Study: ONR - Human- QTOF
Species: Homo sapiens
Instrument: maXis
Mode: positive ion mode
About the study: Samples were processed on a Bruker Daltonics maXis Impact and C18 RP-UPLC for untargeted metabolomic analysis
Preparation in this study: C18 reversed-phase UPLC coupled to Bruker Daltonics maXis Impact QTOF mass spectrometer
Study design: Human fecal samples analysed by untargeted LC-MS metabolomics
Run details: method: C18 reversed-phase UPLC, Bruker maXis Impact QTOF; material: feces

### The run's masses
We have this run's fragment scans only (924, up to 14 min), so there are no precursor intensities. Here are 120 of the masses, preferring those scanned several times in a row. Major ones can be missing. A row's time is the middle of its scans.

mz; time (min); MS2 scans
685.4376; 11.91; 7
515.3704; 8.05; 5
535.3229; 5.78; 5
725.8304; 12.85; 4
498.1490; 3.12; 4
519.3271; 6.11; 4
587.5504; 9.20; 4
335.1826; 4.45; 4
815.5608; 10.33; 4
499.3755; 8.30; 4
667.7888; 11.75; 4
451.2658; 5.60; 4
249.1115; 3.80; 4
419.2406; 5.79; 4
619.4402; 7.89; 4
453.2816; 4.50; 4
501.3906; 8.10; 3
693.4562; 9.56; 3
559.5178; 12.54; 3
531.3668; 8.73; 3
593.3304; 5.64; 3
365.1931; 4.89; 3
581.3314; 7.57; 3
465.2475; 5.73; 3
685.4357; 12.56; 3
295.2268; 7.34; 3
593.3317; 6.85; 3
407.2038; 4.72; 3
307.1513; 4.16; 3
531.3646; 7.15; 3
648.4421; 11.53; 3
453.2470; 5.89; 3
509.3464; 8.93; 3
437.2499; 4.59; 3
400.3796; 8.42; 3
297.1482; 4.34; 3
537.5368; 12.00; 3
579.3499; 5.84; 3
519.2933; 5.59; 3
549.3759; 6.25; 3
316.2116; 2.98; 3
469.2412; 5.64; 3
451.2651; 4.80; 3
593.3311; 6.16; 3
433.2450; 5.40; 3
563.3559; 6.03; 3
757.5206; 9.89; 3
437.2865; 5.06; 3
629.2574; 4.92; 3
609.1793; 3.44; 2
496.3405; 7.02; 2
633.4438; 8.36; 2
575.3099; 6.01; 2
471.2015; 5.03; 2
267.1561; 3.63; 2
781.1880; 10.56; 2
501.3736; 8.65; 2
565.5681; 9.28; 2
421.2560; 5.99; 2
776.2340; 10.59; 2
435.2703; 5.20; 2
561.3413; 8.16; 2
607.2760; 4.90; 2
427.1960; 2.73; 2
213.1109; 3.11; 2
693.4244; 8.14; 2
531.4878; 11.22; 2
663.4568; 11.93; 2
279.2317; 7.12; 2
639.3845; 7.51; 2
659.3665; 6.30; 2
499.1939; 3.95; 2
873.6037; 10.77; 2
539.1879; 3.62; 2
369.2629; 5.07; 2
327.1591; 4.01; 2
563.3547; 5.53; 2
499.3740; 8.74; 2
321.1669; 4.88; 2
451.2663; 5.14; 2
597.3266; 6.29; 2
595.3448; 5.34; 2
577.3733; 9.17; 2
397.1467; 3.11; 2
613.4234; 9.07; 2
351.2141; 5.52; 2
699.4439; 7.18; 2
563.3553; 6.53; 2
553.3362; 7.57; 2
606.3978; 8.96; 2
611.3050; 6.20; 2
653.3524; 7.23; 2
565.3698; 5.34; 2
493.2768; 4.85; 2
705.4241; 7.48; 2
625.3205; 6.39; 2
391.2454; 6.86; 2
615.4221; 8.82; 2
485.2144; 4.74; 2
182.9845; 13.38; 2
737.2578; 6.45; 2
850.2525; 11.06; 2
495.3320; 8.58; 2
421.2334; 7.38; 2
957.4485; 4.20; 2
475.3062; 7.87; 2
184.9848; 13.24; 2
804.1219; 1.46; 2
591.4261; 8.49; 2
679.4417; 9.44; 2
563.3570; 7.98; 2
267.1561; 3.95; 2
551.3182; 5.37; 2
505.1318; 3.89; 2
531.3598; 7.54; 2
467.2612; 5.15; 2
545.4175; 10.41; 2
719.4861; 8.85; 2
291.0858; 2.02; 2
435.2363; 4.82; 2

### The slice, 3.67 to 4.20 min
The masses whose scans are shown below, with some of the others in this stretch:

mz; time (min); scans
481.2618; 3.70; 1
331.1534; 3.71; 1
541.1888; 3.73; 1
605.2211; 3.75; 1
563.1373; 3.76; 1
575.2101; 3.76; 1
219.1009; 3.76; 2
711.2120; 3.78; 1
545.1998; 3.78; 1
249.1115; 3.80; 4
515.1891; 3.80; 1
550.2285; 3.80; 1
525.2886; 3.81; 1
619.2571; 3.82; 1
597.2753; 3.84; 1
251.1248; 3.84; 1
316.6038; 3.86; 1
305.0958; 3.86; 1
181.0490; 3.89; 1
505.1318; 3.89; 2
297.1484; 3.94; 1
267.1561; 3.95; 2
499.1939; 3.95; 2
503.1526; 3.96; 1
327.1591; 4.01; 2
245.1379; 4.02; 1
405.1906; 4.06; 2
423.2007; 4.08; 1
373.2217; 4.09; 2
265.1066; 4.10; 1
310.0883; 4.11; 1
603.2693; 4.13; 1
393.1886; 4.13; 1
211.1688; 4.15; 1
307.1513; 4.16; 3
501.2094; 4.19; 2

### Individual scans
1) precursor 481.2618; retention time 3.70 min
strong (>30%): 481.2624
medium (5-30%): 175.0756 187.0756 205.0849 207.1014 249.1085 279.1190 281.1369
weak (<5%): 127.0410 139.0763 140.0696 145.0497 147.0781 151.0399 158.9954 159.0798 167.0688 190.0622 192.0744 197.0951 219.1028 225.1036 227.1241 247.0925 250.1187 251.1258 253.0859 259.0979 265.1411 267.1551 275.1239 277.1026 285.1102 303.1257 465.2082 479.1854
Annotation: [M+Na]+ of C20H42O11, probably decaethylene glycol, OCCOCCOCCOCCOCCOCCOCCOCCOCCOCCO. This ion alone may not settle the call. Estimated probability 0.71.

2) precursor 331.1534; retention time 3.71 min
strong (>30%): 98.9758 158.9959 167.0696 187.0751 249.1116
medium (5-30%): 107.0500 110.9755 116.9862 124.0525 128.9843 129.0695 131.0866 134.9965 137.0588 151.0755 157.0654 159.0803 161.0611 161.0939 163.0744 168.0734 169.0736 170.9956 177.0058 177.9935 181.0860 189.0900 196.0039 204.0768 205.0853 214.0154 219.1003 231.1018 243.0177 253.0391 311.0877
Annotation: Ion C19H23O5+, likely [M+H]+ of C19H22O5; structure open. This scan alone may not settle the call. Estimated probability 0.86.

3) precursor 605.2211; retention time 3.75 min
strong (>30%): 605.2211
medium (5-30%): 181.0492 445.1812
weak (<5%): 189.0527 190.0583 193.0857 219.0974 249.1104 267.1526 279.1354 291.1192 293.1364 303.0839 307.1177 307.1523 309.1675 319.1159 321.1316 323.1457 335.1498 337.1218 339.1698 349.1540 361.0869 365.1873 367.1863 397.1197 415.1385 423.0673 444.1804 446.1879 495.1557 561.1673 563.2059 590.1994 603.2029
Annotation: Ion formula probably C28H38NaO13+. Estimated probability 0.83.

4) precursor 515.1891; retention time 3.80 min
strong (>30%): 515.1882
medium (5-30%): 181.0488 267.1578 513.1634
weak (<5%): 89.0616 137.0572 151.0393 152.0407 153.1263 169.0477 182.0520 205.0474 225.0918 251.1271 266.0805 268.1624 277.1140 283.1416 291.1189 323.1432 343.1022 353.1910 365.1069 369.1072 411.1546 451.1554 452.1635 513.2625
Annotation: Ion formula probably C25H32NaO10+. Estimated probability 0.51.

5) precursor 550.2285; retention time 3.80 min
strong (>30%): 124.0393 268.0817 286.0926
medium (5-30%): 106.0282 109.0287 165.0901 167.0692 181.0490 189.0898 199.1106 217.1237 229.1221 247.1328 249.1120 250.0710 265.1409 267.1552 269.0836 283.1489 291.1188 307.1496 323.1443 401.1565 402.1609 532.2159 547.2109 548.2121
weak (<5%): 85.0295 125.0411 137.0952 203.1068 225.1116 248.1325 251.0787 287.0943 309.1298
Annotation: Ion C27H36NO11+, likely [M+H]+ of C27H35NO11; structure open. Estimated probability 0.84.

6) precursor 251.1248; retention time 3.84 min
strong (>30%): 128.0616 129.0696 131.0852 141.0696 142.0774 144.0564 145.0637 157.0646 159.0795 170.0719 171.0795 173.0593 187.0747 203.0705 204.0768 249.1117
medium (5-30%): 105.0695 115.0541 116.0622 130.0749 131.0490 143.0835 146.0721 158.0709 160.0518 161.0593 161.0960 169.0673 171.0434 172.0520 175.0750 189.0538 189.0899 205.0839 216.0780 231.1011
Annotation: Mass differences fit C2H6O to 205.0839.

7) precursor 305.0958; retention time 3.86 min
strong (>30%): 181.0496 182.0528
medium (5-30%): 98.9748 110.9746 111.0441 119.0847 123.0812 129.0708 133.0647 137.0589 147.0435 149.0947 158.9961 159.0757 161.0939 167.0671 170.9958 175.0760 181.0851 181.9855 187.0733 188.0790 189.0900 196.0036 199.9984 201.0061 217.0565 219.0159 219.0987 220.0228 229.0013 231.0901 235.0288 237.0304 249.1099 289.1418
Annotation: Small ions: 129.0708 C10H9+, 123.0812 C8H11O+.

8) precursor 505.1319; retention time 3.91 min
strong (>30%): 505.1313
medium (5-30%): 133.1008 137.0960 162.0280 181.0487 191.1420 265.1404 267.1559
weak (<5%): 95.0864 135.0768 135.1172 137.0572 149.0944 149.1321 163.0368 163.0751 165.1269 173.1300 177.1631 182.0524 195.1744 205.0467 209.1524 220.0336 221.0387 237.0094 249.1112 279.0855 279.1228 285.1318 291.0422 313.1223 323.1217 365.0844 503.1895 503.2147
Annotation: Ion formula probably C22H26NaO12+. Estimated probability 0.81.
Ranked candidates for C22H26O12 [M+Na]+:
  4-Hydroxy-2-methoxyphenol 1-O-(6-O-syringoyl)glucoside, COc1cc(O)ccc1OC1OC(COC(=O)c2cc(OC)c(O)c(OC)c2)C(O)C(O)C1O (0.14)
  COc1cc(OC2OC(COC(=O)c3cc(OC)c(O)c(OC)c3)C(O)C(O)C2O)ccc1O (0.04)
  other (0.82)

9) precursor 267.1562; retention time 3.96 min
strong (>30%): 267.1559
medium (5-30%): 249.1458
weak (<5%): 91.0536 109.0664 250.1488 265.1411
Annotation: Mass differences fit H2O to 249.1458. [M+Na]+ of C13H24O4; a weak lead is Brassylic acid, O=C(O)CCCCCCCCCCCC(=O)O or something close to it. Estimated probability 0.54.
Ranked candidates for C13H24O4 [M+Na]+:
  Brassylic acid, O=C(O)CCCCCCCCCCCC(=O)O (0.40)
  7-Megastigmene-3,5,6,9-tetraol, CC(O)C=CC1(O)C(C)(C)CC(O)CC1(C)O (0.03)
  other (0.57)

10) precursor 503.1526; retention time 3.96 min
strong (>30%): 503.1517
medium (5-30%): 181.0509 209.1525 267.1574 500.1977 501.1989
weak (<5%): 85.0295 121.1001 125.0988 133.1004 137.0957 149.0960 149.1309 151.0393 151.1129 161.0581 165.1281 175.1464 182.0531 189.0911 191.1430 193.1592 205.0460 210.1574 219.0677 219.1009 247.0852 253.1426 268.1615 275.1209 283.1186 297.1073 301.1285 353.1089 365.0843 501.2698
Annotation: Ion formula probably C23H28NaO11+. Estimated probability 0.61.

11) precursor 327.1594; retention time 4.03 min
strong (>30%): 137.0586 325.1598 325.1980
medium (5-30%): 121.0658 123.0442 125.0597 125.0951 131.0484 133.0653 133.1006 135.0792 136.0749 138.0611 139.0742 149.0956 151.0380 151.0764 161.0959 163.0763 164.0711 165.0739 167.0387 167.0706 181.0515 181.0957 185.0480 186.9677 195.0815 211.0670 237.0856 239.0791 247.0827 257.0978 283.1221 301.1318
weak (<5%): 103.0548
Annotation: Ion C20H23O4+, likely [M+H]+ of C20H22O4; structure open. Much of the strong signal is not assigned to this ion.

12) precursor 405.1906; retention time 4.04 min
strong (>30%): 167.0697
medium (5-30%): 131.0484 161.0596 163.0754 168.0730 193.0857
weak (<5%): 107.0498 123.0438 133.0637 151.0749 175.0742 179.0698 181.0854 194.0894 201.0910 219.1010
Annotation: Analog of Hexahydrocurcumin (COc1cc(CCC(=O)CC(O)CCc2ccc(O)c(OC)c2)ccc1O); mass difference +30.0106, +CH2O. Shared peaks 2, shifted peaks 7. So [M+H]+ of C22H28O7. Treat the relationship as a lead only.

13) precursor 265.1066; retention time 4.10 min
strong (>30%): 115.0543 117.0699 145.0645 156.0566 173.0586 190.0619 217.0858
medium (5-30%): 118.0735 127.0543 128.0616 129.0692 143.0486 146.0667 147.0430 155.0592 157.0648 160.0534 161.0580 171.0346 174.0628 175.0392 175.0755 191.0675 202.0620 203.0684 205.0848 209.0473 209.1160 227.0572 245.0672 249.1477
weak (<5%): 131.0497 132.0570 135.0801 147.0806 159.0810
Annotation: Ion formula C14H17O5+; adduct and structure open. Estimated probability 0.97.
Ranked candidates:
  COC(=O)C=CC=Cc1cc(OC)c(O)c(OC)c1 as [M+H]+ (0.06)
  COc1cc(C2OCC3C(O)OCC23)cc(OC)c1O as [M+H-H2O]+ (0.05)
  other (0.89)

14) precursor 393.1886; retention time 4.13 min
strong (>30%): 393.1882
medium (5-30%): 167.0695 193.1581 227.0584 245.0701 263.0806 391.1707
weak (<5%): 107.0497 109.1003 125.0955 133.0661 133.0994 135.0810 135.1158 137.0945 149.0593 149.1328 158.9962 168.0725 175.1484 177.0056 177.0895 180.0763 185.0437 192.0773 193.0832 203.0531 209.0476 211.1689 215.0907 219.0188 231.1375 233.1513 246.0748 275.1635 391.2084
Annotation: Small ions: 149.1328 C11H17+.

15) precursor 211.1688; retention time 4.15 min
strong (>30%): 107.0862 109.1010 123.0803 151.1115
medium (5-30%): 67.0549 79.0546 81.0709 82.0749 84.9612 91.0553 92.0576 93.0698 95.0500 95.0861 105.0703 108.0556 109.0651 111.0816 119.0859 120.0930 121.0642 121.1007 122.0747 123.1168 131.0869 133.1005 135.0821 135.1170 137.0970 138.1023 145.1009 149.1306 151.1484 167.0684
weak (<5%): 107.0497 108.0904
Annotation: Ion formula C13H23O2+; adduct and structure open. Estimated probability 1.00.

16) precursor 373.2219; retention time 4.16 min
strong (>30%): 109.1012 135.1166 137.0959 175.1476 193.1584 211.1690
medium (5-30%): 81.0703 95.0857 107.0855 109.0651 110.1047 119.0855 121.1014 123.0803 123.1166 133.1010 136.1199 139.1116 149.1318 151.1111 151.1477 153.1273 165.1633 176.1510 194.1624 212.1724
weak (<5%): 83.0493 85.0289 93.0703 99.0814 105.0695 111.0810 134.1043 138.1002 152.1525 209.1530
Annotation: Mass differences fit C6H10O5 to 211.1690, C6H12O6 to 193.1584. Ion C19H33O7+, likely [M+H]+ of C19H32O7; structure open. Estimated probability 0.98. Class: Fatty Acyls.
Ranked candidates for C19H32O7 [M+H]+:
  CC1=CC(=O)CC(C)(C)C1CCC(C)OC1OC(CO)C(O)C(O)C1O (0.12)
  other (0.88)

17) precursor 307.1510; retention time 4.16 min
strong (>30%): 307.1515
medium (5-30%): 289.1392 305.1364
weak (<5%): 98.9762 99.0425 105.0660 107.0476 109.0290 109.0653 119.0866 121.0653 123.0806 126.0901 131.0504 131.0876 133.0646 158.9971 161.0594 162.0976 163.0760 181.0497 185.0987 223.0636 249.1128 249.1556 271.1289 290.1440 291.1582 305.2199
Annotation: Mass differences fit H2O to 289.1392. Ion formula probably C15H24NaO5+. Estimated probability 0.59.

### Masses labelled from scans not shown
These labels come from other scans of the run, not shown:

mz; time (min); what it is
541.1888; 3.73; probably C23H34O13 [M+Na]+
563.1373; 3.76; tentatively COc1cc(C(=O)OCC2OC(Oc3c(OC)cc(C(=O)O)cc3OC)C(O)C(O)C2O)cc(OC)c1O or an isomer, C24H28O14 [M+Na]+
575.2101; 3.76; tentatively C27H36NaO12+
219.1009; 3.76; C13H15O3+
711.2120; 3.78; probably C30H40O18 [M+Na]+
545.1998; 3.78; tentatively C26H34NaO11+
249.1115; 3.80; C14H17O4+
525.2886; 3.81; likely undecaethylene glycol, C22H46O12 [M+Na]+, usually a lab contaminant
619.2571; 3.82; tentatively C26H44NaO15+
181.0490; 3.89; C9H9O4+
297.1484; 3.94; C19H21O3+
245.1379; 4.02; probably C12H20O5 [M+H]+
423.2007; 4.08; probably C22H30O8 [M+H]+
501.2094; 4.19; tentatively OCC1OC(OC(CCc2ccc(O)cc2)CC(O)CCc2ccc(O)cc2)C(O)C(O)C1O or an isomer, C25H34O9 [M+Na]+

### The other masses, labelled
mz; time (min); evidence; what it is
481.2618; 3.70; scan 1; likely decaethylene glycol, C20H42O11 [M+Na]+, usually a lab contaminant
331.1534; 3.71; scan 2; probably C19H22O5 [M+H]+
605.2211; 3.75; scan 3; tentatively C28H38NaO13+
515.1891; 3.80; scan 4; tentatively C25H32NaO10+
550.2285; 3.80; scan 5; probably C27H35NO11 [M+H]+
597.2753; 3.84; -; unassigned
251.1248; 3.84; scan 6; unassigned
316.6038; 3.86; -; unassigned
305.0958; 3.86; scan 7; unassigned
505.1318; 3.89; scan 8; tentatively C22H26NaO12+
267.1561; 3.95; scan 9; tentatively Brassylic acid or an isomer, C13H24O4 [M+Na]+, usually a lab contaminant
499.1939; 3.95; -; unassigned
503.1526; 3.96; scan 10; tentatively C23H28NaO11+
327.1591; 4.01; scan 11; probably C20H22O4 [M+H]+ (the spectrum may be mixed)
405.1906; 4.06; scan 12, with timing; probably [M+H-H2O]+ of the molecule that gives 423.2007 (C22H30O8)
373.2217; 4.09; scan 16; probably C19H32O7 [M+H]+
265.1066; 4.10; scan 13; C14H17O5+
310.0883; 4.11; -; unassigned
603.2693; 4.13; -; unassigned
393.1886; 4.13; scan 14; unassigned
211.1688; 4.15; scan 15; C13H23O2+
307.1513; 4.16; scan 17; tentatively C15H24NaO5+

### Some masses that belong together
- At 4.08 min, 2 masses probably come from one molecule, C22H30O8: 423.2007 [M+H]+ and 405.1906 [M+H-H2O]+.